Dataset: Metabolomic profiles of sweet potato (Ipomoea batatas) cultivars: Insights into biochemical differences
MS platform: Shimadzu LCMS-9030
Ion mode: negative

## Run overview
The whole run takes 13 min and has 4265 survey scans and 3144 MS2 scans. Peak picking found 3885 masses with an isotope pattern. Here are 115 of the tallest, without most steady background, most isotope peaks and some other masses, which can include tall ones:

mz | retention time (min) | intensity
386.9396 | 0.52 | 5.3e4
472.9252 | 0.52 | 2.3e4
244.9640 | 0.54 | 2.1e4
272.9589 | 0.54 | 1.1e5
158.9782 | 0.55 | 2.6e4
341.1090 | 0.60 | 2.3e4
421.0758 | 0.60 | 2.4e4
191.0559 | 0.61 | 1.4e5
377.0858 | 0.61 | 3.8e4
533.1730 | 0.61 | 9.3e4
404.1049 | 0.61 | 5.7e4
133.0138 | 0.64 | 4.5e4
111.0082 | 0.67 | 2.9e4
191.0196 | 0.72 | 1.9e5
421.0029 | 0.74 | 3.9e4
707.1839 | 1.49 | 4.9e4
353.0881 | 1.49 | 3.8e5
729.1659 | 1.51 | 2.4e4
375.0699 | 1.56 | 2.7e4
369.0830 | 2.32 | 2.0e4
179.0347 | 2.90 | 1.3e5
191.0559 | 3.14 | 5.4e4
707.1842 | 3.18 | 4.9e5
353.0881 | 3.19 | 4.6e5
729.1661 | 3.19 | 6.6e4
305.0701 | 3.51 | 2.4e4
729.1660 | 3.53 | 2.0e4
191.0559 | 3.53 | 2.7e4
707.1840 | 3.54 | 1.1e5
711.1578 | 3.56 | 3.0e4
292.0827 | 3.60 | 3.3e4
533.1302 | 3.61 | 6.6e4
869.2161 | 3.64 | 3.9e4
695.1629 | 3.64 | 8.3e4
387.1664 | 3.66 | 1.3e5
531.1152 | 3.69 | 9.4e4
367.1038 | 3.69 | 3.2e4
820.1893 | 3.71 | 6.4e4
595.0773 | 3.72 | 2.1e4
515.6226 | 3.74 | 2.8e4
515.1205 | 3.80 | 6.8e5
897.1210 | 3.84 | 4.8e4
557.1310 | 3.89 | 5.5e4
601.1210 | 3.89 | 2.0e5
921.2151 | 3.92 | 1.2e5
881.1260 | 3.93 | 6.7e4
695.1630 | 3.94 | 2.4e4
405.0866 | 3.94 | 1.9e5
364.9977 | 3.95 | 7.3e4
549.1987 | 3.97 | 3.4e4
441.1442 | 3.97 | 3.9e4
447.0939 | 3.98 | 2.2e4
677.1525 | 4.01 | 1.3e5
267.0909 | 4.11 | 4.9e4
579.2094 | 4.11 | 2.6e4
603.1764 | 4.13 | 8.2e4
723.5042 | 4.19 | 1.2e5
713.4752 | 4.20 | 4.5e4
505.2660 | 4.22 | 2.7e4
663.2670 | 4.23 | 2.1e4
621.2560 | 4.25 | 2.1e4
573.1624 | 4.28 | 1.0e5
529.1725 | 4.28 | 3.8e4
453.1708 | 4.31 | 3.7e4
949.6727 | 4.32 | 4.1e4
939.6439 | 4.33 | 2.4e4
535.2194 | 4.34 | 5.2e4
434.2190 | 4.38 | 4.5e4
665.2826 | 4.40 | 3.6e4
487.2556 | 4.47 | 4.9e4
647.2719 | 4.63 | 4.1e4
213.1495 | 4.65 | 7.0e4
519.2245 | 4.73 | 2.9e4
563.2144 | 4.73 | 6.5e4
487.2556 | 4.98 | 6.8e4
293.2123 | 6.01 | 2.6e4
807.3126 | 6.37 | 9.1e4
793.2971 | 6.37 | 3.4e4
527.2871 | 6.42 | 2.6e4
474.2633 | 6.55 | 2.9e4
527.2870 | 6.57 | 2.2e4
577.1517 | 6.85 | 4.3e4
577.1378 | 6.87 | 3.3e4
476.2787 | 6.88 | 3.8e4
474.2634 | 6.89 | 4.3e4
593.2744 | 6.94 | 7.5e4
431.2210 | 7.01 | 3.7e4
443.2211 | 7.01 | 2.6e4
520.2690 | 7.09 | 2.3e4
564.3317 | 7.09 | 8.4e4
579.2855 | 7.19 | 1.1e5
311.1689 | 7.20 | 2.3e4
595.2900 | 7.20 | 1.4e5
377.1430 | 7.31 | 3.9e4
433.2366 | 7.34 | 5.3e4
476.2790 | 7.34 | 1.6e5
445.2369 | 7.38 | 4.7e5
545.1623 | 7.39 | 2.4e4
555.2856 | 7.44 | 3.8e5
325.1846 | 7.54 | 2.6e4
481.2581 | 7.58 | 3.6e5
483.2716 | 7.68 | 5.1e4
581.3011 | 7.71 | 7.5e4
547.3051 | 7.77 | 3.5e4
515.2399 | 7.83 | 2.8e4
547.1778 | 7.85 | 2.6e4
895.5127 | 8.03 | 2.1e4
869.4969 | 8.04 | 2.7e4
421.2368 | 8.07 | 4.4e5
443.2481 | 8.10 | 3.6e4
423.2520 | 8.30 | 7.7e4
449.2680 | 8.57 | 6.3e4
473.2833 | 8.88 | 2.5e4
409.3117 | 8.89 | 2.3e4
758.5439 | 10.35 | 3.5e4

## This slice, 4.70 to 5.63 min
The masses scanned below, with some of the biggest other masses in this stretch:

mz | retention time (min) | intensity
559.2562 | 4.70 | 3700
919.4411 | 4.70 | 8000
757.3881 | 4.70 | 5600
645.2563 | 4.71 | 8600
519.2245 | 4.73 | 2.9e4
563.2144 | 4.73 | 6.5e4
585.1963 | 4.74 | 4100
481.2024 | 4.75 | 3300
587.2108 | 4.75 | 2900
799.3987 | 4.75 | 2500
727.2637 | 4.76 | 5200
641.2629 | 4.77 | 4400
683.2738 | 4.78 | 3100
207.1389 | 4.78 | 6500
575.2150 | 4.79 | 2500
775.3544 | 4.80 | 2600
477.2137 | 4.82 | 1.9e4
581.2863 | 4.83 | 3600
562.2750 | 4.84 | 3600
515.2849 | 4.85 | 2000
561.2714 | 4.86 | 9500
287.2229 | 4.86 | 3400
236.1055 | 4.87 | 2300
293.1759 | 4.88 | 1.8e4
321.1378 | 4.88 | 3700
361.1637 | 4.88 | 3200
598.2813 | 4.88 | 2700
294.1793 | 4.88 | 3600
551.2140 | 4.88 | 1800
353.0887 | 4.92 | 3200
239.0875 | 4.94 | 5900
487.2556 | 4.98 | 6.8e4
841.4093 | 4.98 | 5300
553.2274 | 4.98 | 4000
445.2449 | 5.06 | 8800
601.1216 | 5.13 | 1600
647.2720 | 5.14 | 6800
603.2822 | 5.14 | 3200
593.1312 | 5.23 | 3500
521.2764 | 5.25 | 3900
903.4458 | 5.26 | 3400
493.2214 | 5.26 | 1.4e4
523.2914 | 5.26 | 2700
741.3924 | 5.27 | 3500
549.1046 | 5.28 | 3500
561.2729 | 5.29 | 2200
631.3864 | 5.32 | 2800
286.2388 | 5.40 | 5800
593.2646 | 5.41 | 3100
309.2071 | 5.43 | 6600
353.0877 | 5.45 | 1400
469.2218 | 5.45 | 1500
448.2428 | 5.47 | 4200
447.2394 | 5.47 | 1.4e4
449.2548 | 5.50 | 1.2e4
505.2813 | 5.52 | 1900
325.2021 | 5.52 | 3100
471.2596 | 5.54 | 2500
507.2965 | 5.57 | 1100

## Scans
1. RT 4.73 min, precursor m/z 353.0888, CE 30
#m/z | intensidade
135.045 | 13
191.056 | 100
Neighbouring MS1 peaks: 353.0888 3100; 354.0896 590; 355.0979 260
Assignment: [M-H]- of C16H18O9: Chlorogenic Acid, O=C(C=Cc1ccc(O)c(O)c1)OC1CC(O)(C(=O)O)CC(O)C1O, or an isomer much like it. (p = 0.94).
Ranked candidates for C16H18O9 [M-H]-: Chlorogenic Acid, O=C(C=Cc1ccc(O)c(O)c1)OC1CC(O)(C(=O)O)CC(O)C1O, p=0.39; Cryptochlorogenic acid, O=C(C=Cc1ccc(O)c(O)c1)OC1C(O)CC(O)(C(=O)O)CC1O, p=0.07; 1-Caffeoylquinic acid, O=C(C=Cc1ccc(O)c(O)c1)OC1(C(=O)O)CC(O)C(O)C(O)C1, p=0.04; none of these, p=0.50
Annotated peaks: 135.045 C8H7O2-; 191.056 C7H11O6- (C9H6O3 lost)

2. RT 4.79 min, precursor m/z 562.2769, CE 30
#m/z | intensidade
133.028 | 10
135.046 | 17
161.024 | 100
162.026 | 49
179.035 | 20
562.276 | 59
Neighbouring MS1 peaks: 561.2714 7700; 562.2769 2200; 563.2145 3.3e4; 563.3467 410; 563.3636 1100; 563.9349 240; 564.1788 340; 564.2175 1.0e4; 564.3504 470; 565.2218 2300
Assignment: Likely formula C30H42O10 ([M-H]-, ion C30H41O10-). What was isolated is the M+1 isotope of that ion. (p = 0.85)

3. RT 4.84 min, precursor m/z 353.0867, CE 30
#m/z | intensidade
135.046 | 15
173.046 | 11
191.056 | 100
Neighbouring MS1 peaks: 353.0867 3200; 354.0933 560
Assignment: [M-H]- of C16H18O9, probably Chlorogenic Acid, O=C(C=Cc1ccc(O)c(O)c1)OC1CC(O)(C(=O)O)CC(O)C1O. (p = 0.88). Class: Organooxygen compounds.
Ranked candidates for C16H18O9 [M-H]-: Chlorogenic Acid, O=C(C=Cc1ccc(O)c(O)c1)OC1CC(O)(C(=O)O)CC(O)C1O, p=0.88; none of these, p=0.12
Annotated peaks: 135.046 C8H7O2-; 173.046 C7H9O5- (C9H8O4 lost); 191.056 C7H11O6- quinate

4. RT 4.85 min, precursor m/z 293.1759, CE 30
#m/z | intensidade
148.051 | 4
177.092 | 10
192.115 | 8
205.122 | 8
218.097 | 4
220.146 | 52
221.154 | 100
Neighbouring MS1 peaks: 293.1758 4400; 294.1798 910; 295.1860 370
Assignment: Level 2: 3-(3,5-Di-tert-butyl-1-hydroxy-4-oxocyclohexa-2,5-dien-1-yl)propanoic acid | C17H26O4 | [M-H]- | CC(C)(C)C1=CC(O)(CCC(=O)O)C=C(C(C)(C)C)C1=O.
Annotated peaks: 177.092 C11H13O2- (C6H12O2 lost); 220.146 C14H20O2-•; 221.154 C14H21O2- (C3H4O2 lost)

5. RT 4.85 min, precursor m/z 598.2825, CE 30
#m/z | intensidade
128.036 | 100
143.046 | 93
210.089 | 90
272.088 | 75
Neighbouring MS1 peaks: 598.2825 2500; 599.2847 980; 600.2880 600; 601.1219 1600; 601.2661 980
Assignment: Ion formula probably C28H44N3O9S-. (p = 0.72). Class: Carboxylic acids and derivatives. A better scan would help confirm this.
Annotated peaks: 128.036 C5H6NO3-; 143.046 C5H7N2O3-; 210.089 C9H12N3O3-; 272.088 C10H14N3O6-

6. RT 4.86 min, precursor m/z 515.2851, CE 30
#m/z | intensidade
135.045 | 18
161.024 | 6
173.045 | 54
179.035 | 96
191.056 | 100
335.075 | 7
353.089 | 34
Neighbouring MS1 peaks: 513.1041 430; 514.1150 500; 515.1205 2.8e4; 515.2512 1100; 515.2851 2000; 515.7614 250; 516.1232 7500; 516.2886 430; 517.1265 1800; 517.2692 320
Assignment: Tentative formulas, best first: C26H43O10- 0.50. The first would be C26H44O10 as [M-H]-. Under C26H43O10-: fragment formulas: 191.056 C7H11O6-, 179.035 C9H7O4-, 173.045 C7H9O5-, 161.024 C9H5O3-, 135.045 C8H7O2-. The spectrum may be mixed.

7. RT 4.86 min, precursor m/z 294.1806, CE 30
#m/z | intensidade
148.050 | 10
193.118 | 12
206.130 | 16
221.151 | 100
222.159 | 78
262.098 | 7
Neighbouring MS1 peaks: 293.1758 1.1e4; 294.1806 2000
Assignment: Ion formula probably C17H25O4-. What was isolated is the M+1 isotope of that ion.

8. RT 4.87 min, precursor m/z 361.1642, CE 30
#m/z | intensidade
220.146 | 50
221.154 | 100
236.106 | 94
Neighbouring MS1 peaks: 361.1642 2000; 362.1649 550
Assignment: Elutes with scan 4, and together they fit one molecule, C17H26O4, as [M-H]- there and [M-H+HCOONa]- here. Without that clue: [M-H+HCOONa]- of C17H26O4; best candidate, uncertain: CC(C)(C)C1=CC(O)(CCC(=O)O)C=C(C(C)(C)C)C1=O. Another ion of the same compound would help confirm this. (p = 0.54).
Annotated peaks: 220.146 C14H20O2-•; 221.154 C14H21O2- (C4H5NaO4 lost)

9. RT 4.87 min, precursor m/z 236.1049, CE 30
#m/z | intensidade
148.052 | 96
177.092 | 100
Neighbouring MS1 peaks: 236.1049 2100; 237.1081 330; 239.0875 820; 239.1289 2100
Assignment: Ion formula probably C11H14N3O3-. A better scan would help confirm this.

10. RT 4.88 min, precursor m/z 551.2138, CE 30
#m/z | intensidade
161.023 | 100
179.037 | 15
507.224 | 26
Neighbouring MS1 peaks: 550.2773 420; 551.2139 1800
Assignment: Ion formula probably C27H35O12-. (p = 0.83).
Ranked candidates: CCC1C(OC2OC(CO)C(O)C(O)C2O)CC=C(C(=O)OC)C1CCOC(=O)C=Cc1ccc(O)c(O)c1 as [M-H]- (in silico), p=0.07; CC(C)=CC(=O)C=C(C)CCOC1OC(COC(=O)C=Cc2ccc(O)c(O)c2)C(O)C(O)C1O as [M+CH3COO]-, p=0.04; none of these, p=0.89
Annotated peaks: 161.023 C9H5O3-; 507.224 C26H35O10- (CO2 lost)

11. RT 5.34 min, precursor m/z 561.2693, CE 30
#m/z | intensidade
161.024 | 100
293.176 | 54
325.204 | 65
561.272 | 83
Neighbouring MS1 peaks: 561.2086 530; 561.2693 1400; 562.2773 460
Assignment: Ion formula probably C30H41O10-. A better scan would help confirm this. (p = 0.78).
Annotated peaks: 161.024 C9H5O3-; 293.176 C17H25O4-; 561.272 precursor

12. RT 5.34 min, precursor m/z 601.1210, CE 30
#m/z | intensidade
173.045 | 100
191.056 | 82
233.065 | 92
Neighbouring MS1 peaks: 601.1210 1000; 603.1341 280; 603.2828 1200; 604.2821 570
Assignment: Ion formula probably C28H25O15-. (p = 0.60).
Ranked candidates for C28H26O15 [M-H]-: O=C(O)CC(=O)OC1C(OC(=O)C=Cc2ccc(O)c(O)c2)CC(O)(C(=O)O)CC1OC(=O)C=Cc1ccc(O)c(O)c1, p=0.13; O=C(O)CC(=O)OC1CC(O)(C(=O)O)CC(OC(=O)C=Cc2ccc(O)c(O)c2)C1OC(=O)C=Cc1ccc(O)c(O)c1, p=0.09; COC(=O)C(=O)OC1(C(=O)O)CC(OC(=O)C=Cc2ccc(O)c(O)c2)C(O)C(OC(=O)C=Cc2ccc(O)c(O)c2)C1, p=0.08; O=C(O)CC(=O)OC1CC(OC(=O)C=Cc2ccc(O)c(O)c2)(C(=O)O)CC(OC(=O)C=Cc2ccc(O)c(O)c2)C1O, p=0.07; O=C(O)CC(=O)OC1C(O)CC(OC(=O)C=Cc2ccc(O)c(O)c2)(C(=O)O)CC1OC(=O)C=Cc1ccc(O)c(O)c1, p=0.06; none of these, p=0.57
Annotated peaks: 173.045 C7H9O5-; 191.056 C7H11O6-

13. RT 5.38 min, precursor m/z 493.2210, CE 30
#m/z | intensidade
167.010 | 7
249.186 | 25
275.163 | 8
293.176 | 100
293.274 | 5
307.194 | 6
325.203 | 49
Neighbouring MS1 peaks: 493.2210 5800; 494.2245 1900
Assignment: No annotation.

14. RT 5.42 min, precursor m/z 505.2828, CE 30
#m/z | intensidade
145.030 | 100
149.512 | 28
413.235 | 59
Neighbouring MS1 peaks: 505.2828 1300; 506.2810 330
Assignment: The ion is C28H41O8-. A better scan would help confirm this.

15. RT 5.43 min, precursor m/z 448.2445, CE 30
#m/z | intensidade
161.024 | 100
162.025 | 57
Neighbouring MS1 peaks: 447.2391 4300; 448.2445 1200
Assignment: Likely formula C25H36O7 ([M-H]-, ion C25H35O7-). What was isolated is the M+1 isotope of that ion. (p = 0.76)

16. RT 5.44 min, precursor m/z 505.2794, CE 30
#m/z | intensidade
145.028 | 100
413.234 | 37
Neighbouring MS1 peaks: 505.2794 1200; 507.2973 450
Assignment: Likely formula C28H42O8 ([M-H]-, ion C28H41O8-). A better scan would help confirm this. (p = 0.91).
Annotated peaks: 145.028 C9H5O2-; 413.234 C25H33O5- (C3H8O3 lost)

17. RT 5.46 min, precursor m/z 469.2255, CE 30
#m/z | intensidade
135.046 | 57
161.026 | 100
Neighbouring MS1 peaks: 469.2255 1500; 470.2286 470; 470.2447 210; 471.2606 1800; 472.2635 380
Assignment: Ion formula probably C27H33O7-. A better scan would help confirm this.

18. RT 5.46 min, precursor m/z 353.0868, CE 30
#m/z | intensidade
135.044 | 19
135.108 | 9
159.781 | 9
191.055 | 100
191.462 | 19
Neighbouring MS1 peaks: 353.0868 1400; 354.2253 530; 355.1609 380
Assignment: Tentatively Chlorogenic Acid, O=C(C=Cc1ccc(O)c(O)c1)OC1CC(O)(C(=O)O)CC(O)C1O or a related isomer (C16H18O9, [M-H]-). (p = 0.52).
Ranked candidates for C16H18O9 [M-H]-: Chlorogenic Acid, O=C(C=Cc1ccc(O)c(O)c1)OC1CC(O)(C(=O)O)CC(O)C1O, p=0.45; none of these, p=0.55
Annotated peaks: 135.044 C8H7O2-; 191.055 C7H11O6- (C9H6O3 lost)

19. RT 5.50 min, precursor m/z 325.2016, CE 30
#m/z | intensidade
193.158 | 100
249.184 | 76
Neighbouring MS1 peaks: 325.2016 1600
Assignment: The ion is C18H29O5-. A better scan would help confirm this.

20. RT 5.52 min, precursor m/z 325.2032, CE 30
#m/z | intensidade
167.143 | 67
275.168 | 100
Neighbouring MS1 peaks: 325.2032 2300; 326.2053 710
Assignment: Ion formula probably C18H29O5-. A better scan would help confirm this.

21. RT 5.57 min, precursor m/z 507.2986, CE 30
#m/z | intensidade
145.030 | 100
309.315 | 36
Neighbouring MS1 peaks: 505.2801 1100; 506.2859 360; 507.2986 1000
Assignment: The ion is C28H43O8-. A better scan would help confirm this. (p = 0.91).
Annotated peaks: 145.030 C9H5O2-

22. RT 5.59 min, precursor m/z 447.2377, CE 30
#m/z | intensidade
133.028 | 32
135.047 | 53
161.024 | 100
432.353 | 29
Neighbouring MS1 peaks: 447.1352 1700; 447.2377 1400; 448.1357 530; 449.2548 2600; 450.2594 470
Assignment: Likely formula C25H36O7 ([M-H]-, ion C25H35O7-). A better scan would help confirm this. (p = 0.88) The spectrum may be mixed.
Annotated peaks: 133.028 C8H5O2-; 161.024 C9H5O3-

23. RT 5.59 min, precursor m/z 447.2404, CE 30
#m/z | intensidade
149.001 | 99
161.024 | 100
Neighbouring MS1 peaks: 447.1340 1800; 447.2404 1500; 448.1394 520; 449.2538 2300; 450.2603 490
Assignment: Likely formula C25H36O7 ([M-H]-, ion C25H35O7-). A better scan would help confirm this. (p = 0.90) The spectrum may be mixed.
Annotated peaks: 161.024 C9H5O3-

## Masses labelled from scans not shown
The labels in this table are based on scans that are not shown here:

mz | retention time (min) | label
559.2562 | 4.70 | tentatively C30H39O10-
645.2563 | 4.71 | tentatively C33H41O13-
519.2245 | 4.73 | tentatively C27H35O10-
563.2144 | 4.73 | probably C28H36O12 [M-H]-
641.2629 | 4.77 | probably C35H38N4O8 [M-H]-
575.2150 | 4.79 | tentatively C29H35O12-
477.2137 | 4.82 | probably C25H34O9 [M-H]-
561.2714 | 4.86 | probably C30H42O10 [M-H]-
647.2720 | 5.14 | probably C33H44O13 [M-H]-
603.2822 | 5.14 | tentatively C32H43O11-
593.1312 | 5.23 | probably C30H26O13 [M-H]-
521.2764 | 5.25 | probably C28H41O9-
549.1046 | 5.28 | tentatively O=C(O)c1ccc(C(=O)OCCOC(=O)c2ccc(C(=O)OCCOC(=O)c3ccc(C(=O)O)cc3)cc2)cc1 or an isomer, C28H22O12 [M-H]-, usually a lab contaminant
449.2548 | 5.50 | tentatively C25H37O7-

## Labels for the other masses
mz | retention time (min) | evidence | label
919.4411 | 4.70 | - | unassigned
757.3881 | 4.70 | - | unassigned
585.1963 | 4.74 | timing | probably [M+Na-2H]- of the molecule that gives 563.2144 (C28H36O12)
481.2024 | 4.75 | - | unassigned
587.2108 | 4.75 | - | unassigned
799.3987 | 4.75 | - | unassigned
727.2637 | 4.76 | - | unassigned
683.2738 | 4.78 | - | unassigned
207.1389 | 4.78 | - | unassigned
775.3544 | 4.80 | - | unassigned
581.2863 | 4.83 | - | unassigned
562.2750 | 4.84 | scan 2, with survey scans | probably an isotope peak of 561.2714
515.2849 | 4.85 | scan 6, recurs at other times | unassigned (perhaps background, or a peak's tail)
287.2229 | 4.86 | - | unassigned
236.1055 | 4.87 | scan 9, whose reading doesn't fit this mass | unassigned
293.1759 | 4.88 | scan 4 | putatively 3-(3,5-Di-tert-butyl-1-hydroxy-4-oxocyclohexa-2,5-dien-1-yl)propanoic acid, C17H26O4 [M-H]-, usually a lab contaminant
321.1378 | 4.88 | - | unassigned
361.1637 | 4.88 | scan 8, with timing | tentatively CC(C)(C)C1=CC(O)(CCC(=O)O)C=C(C(C)(C)C)C1=O, C17H26O4 [M-H+HCOONa]-, usually a lab contaminant, though it may just be [M-H+HCOONa]- of the molecule that gives 293.1759 (C17H26O4), usually a lab contaminant
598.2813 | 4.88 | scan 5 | tentatively C28H44N3O9S-
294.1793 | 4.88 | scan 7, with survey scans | probably an isotope peak of 293.1759
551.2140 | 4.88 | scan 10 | tentatively C27H35O12-
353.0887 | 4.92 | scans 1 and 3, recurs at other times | Chlorogenic Acid or an isomer, C16H18O9 [M-H]- (perhaps background, or a peak's tail)
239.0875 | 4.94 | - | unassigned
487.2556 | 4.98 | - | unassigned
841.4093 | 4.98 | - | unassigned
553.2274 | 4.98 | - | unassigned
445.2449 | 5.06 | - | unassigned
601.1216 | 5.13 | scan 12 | tentatively C28H25O15-
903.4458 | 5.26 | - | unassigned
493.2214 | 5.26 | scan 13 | unassigned
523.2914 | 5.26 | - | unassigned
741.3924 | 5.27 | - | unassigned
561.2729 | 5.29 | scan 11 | tentatively C30H41O10-
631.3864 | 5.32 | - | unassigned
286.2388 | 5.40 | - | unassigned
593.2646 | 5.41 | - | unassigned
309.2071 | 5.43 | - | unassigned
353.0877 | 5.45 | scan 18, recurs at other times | tentatively Chlorogenic Acid or an isomer, C16H18O9 [M-H]- (perhaps background, or a peak's tail)
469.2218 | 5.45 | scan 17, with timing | tentatively C27H33O7-, though it may just be [M+Na-2H]- of the molecule that gives 447.2394 (C25H36O7)
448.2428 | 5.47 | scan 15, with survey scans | probably an isotope peak of 447.2394
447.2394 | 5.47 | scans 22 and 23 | probably C25H36O7 [M-H]- (the spectrum may be mixed)
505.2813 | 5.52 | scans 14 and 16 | probably C28H42O8 [M-H]-
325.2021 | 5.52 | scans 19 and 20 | probably C18H29O5-
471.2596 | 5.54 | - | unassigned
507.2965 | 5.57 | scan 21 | probably C28H43O8-

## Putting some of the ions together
- At 4.73 min, 2 masses probably come from one molecule, C28H36O12: 563.2144 [M-H]- and 585.1963 [M+Na-2H]-.